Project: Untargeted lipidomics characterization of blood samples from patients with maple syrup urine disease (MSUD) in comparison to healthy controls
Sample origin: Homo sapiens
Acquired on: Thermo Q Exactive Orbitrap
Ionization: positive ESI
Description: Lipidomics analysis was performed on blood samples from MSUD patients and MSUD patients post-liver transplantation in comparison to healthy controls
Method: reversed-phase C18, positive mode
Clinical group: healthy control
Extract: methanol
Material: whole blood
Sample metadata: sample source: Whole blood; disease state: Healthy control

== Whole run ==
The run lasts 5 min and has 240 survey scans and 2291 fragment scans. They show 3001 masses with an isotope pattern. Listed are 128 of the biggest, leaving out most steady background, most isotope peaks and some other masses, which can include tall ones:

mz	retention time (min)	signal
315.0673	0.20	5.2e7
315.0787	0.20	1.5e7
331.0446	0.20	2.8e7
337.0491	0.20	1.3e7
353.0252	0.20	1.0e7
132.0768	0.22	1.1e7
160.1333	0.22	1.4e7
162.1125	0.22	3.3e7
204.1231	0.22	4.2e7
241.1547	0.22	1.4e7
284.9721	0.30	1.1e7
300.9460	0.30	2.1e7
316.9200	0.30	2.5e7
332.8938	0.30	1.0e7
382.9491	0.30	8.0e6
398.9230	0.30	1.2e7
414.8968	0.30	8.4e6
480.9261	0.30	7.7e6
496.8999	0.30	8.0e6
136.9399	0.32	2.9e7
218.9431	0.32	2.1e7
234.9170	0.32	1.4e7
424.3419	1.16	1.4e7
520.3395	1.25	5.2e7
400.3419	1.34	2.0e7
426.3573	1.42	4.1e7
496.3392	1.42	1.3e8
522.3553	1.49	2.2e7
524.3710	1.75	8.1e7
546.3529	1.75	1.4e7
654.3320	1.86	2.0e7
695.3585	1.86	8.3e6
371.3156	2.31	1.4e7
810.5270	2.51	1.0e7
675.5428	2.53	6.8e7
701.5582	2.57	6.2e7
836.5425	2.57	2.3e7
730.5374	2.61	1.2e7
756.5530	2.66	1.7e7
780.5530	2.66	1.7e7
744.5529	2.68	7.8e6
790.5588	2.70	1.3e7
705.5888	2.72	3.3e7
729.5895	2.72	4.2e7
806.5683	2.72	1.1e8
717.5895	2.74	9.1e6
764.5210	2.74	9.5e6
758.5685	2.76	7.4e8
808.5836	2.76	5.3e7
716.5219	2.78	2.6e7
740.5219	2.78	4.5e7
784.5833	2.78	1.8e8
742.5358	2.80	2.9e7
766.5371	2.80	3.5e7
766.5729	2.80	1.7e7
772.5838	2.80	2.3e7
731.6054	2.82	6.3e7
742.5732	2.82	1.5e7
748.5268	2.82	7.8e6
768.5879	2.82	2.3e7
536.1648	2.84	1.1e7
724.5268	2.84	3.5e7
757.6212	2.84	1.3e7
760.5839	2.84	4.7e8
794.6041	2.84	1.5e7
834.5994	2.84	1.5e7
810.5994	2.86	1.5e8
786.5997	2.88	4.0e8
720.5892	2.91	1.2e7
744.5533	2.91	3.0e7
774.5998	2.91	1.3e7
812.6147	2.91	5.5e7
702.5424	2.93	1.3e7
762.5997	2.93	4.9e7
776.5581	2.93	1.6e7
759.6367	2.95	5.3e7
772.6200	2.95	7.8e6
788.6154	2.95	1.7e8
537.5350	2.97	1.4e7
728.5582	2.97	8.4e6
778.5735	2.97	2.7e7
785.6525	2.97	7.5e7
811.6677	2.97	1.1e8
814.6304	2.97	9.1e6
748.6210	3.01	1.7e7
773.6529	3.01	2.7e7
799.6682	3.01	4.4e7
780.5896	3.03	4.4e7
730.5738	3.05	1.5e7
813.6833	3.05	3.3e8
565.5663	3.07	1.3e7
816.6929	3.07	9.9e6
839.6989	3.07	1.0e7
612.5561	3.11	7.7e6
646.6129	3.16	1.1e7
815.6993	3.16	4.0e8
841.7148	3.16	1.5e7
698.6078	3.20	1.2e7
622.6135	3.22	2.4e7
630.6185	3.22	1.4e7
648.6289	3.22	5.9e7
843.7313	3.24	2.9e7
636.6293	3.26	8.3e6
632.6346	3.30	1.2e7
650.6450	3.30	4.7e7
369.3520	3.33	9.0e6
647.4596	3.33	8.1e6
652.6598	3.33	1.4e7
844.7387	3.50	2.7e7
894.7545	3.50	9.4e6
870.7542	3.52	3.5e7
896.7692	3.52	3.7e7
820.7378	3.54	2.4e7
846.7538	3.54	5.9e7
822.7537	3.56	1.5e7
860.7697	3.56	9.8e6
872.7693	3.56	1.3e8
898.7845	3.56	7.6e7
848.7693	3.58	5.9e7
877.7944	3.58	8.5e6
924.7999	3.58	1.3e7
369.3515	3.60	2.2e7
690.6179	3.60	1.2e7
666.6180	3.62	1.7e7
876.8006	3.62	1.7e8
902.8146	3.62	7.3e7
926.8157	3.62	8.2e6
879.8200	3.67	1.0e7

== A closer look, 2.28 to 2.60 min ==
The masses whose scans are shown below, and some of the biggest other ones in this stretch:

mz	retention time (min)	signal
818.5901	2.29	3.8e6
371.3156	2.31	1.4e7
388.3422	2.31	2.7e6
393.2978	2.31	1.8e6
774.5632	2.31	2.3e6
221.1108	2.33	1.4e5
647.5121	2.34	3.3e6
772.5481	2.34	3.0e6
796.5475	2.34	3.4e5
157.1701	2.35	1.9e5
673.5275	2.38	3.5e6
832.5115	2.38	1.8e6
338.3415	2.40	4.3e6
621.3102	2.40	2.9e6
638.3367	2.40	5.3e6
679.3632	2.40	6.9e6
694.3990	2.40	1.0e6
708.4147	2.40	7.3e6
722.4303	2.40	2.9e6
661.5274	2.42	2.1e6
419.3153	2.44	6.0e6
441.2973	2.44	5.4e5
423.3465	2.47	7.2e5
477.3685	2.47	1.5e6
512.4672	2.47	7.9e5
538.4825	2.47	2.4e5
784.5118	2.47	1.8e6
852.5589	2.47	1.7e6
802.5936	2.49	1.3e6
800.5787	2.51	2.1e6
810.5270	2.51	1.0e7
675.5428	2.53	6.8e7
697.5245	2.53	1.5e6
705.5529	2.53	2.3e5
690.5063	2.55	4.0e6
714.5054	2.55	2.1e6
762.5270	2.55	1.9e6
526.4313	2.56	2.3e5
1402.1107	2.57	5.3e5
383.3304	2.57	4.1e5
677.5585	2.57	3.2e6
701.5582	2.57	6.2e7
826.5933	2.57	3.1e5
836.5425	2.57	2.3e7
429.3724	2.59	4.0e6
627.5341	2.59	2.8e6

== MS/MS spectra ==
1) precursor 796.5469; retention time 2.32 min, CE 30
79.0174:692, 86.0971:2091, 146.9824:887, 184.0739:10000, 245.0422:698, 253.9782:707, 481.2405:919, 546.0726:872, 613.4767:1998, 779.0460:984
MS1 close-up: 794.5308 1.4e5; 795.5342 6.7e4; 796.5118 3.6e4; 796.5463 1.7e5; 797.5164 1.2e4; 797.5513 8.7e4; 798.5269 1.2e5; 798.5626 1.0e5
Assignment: Likely formula C44H78NO9P ([M+H]+, ion C44H79NO9P+). Class: Glycerophospholipids.
Peak assignments:
79.0174 = C5H3O+
86.0971 = C5H12N+
184.0739 = C5H15NO4P+
613.4767 = C39H66O3P+ (C5H13NO6 lost)

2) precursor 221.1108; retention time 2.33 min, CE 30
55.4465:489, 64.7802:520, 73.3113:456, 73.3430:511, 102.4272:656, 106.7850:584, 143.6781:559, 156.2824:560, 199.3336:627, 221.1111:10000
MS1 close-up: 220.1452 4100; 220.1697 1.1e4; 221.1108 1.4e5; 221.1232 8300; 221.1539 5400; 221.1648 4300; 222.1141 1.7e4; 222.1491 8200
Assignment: Ion formula probably C12H17N2S+. A better scan would help confirm this.

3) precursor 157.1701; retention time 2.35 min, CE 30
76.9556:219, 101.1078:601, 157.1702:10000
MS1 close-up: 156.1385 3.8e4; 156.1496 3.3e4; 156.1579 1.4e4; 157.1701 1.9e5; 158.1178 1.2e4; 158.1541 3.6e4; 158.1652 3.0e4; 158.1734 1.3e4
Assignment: Ion formula C9H21N2+; adduct and structure open. A better scan would help confirm this.
Peak assignments:
101.1078 = C5H13N2+ (C4H8 lost)
157.1702 = C9H21N2+ (precursor)

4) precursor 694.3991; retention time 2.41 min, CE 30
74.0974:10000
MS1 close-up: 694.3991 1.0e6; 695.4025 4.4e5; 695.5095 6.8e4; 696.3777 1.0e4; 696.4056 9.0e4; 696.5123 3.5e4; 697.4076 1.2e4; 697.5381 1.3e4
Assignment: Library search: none. Ranked ion formulas (unconfirmed): C33H60NO14+, score 0.18.

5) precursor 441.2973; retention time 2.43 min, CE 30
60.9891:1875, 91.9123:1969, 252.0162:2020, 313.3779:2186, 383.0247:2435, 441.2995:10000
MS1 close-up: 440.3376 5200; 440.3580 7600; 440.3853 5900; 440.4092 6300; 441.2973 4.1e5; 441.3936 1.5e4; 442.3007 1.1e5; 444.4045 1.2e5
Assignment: Ion formula C26H42NaO4+; adduct and structure open. Another ion of the same compound would help confirm this. Much of the strong signal is not assigned to this ion.

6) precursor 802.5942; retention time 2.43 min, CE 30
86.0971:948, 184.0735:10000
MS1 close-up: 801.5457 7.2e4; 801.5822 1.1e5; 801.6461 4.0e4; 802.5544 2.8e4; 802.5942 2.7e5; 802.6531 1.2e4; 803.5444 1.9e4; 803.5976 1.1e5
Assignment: Likely the lipid PC 36:2;O (C44H84NO9P, [M+H]+).
Peak assignments:
86.0971 = C5H12N+
184.0735 = C5H15NO4P+

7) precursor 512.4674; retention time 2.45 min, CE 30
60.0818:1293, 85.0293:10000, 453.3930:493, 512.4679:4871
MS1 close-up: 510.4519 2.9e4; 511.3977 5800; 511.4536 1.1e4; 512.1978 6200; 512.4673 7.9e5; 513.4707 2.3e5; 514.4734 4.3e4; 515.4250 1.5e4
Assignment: Ion formula C31H62NO4+; adduct and structure open. Class: Fatty Acyls. A better scan would help confirm this.
Peak assignments:
60.0818 = C3H10N+
85.0293 = C4H5O2+
512.4679 = C31H62NO4+ (precursor)

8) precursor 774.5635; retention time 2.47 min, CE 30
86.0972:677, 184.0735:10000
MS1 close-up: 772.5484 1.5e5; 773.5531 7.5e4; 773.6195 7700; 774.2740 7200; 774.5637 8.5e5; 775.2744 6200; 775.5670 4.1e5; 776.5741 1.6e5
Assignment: Likely the lipid PC 34:2;O (C42H80NO9P, [M+H]+).
Peak assignments:
86.0972 = C5H12N+
184.0735 = C5H15NO4P+

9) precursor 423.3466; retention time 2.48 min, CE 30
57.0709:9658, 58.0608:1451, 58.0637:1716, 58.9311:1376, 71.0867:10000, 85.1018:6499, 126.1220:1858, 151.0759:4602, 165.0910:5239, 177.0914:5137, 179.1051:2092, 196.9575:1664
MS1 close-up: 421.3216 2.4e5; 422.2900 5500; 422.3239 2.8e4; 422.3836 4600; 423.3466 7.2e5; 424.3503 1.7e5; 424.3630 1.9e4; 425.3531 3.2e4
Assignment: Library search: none. No formula scored well.

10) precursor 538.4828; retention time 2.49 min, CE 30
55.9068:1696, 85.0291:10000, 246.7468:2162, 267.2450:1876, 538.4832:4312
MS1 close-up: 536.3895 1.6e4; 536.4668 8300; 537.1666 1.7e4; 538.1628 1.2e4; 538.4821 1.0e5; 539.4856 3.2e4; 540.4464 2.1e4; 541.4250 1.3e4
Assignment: Likely the lipid CAR 26:1 (C33H64NO4, [M]+).
Peak assignments:
85.0291 = C4H5O2+
538.4832 = C33H64NO4+ (precursor)

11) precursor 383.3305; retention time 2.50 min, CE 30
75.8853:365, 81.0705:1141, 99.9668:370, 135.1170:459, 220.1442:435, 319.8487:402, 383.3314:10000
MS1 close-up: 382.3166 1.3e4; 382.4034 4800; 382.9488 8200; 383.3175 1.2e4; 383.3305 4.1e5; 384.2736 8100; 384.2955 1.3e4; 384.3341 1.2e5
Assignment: Ion formula probably C27H43O+.
Peak assignments:
81.0705 = C6H9+
135.1170 = C10H15+
383.3314 = C27H43O+ (precursor)
Chance of each structure for C27H42O [M+H]+:
17% CC(C)CCCC(C)C1CCC2C3C(C=O)=C4C=CCCC4(C)C3CCC12C
10% CC(C)CCCC(C)C1CCC2C3CC=C4C(=O)C=CCC4(C)C3CCC12C
6% CC(C)CCCC(C)C1CCC2C3CCC4=CC(=O)C=CC4(C)C3CCC12C
67% none of these

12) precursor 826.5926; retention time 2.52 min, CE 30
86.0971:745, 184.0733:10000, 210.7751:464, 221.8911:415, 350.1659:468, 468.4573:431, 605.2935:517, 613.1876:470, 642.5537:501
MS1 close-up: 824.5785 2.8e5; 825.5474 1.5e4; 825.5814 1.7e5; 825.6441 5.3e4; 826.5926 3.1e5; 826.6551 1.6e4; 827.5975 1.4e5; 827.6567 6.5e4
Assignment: Ion formula probably C44H86NNaO9P+. Class: Glycerophospholipids. Another ion of the same compound would help confirm this.
Peak assignments:
86.0971 = C5H12N+

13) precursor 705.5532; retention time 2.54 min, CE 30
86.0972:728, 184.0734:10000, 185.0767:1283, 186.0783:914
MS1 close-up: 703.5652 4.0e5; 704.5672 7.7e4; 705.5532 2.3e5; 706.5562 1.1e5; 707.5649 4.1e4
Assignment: Tentatively the lipid SM 33:1;O3 (C38H77N2O7P, [M+H]+).
Peak assignments:
86.0972 = C5H12N+
184.0734 = C5H15NO4P+

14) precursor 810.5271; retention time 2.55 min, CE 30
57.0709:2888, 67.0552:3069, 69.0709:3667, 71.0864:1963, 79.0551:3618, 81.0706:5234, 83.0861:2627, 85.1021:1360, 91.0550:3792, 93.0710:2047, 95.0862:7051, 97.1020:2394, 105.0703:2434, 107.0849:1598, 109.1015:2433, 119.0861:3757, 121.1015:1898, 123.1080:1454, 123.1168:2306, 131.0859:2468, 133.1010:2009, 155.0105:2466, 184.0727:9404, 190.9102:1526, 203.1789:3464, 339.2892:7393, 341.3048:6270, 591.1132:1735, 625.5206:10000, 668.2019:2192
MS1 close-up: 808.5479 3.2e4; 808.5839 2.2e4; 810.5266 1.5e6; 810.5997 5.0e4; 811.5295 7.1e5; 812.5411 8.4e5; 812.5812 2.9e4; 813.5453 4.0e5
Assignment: Ion formula probably C42H78NNaO10P+. Class: Glycerophospholipids. Another ion of the same compound would help confirm this.
Peak assignments:
57.0709 = C4H9+
67.0552 = C5H7+
69.0709 = C5H9+
71.0864 = C5H11+
79.0551 = C6H7+
81.0706 = C6H9+
83.0861 = C6H11+
85.1021 = C6H13+
91.0550 = C7H7+
93.0710 = C7H9+
95.0862 = C7H11+
97.1020 = C7H13+
105.0703 = C8H9+
109.1015 = C8H13+
119.0861 = C9H11+
121.1015 = C9H13+
123.1168 = C9H15+
131.0859 = C10H11+
133.1010 = C10H13+
339.2892 = C19H40NaO3+

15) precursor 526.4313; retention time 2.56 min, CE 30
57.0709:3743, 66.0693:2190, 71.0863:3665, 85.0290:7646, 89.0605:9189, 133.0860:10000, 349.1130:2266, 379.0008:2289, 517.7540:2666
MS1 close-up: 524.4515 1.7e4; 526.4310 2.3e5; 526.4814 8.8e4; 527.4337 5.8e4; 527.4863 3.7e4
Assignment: Ion formula probably C27H60NO8+.
Peak assignments:
57.0709 = C4H9+
71.0863 = C5H11+
85.0290 = C4H5O2+
Chance of each structure for C27H56O8 [M+NH4]+:
11% CCCCCCCCCCCCCOCCOCCOCCOCCOCCOCCOCCO
89% none of these

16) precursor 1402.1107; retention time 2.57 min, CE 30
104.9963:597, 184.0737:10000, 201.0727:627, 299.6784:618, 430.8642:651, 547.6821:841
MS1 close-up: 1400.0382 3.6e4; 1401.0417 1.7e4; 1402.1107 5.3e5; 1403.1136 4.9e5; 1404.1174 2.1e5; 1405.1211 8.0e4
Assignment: Likely the lipid SM 34:2;O2 (C39H77N2O6P, [2M+H]+). Another ion of the same compound would help confirm this.
Peak assignments:
184.0737 = C5H15NO4P+
201.0727 = C4H13N2O7+

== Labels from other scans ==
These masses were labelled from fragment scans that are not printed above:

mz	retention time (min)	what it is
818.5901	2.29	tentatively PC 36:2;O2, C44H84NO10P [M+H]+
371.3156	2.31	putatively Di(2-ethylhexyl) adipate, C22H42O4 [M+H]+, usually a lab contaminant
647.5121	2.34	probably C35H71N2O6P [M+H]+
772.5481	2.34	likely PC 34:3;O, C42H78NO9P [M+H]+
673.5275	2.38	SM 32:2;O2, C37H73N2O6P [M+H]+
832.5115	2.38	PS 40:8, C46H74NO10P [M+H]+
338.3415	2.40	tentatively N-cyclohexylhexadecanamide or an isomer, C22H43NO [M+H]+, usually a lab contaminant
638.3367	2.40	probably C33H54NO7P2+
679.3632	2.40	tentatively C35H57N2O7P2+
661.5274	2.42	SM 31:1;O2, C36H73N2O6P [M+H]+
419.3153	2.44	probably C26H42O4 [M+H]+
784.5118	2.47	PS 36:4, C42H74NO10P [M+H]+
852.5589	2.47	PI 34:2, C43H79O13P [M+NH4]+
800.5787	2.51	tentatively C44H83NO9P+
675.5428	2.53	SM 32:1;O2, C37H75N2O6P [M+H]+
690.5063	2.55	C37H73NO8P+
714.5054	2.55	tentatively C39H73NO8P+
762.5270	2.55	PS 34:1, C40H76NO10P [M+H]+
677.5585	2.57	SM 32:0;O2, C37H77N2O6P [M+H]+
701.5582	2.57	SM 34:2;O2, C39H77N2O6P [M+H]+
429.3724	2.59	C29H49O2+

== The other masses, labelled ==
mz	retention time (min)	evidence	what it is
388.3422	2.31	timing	probably [M+NH4]+ of the molecule that gives 371.3156 (putatively Di(2-ethylhexyl) adipate), usually a lab contaminant
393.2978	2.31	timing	probably [M+Na]+ of the molecule that gives 371.3156 (putatively Di(2-ethylhexyl) adipate), usually a lab contaminant
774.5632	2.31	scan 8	likely PC 34:2;O, C42H80NO9P [M+H]+
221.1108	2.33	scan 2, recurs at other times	tentatively C12H17N2S+ (perhaps background, or a peak's tail)
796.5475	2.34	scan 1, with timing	probably C44H78NO9P [M+H]+, though it may just be [M+Na]+ of the molecule that gives 774.5632 (likely PC 34:2;O)
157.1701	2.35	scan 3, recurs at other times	probably C9H21N2+ (perhaps background, or a peak's tail)
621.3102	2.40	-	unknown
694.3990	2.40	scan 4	unknown
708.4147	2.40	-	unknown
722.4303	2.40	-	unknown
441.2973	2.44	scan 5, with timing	probably [M+Na]+ of the molecule that gives 419.3153 (C26H42O4)
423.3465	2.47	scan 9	unknown
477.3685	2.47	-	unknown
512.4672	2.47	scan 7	probably C31H62NO4+
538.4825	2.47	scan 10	likely CAR 26:1, C33H64NO4 [M]+
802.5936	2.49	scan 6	likely PC 36:2;O, C44H84NO9P [M+H]+
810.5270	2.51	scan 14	tentatively C42H78NNaO10P+
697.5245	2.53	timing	probably [M+Na]+ of the molecule that gives 675.5428 (SM 32:1;O2)
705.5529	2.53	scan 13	tentatively SM 33:1;O3, C38H77N2O7P [M+H]+
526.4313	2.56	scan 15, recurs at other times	tentatively C27H60NO8+ (perhaps background, or a peak's tail)
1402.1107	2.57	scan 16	likely SM 34:2;O2, C39H77N2O6P [2M+H]+
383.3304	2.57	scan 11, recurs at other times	tentatively C27H43O+ (perhaps background, or a peak's tail)
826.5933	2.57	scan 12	tentatively C44H86NNaO9P+
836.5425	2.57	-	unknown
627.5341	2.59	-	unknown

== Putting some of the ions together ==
- At 2.31 min, 3 masses probably come from one molecule, putatively Di(2-ethylhexyl) adipate (C22H42O4), usually a lab contaminant: 371.3156 [M+H]+, 393.2978 [M+Na]+ and 388.3422 [M+NH4]+.
- At 2.44 min, 2 masses probably come from one molecule, C26H42O4: 419.3153 [M+H]+ and 441.2973 [M+Na]+.
- At 2.53 min, 2 masses probably come from one molecule, SM 32:1;O2 (C37H75N2O6P): 675.5428 [M+H]+ and 697.5245 [M+Na]+.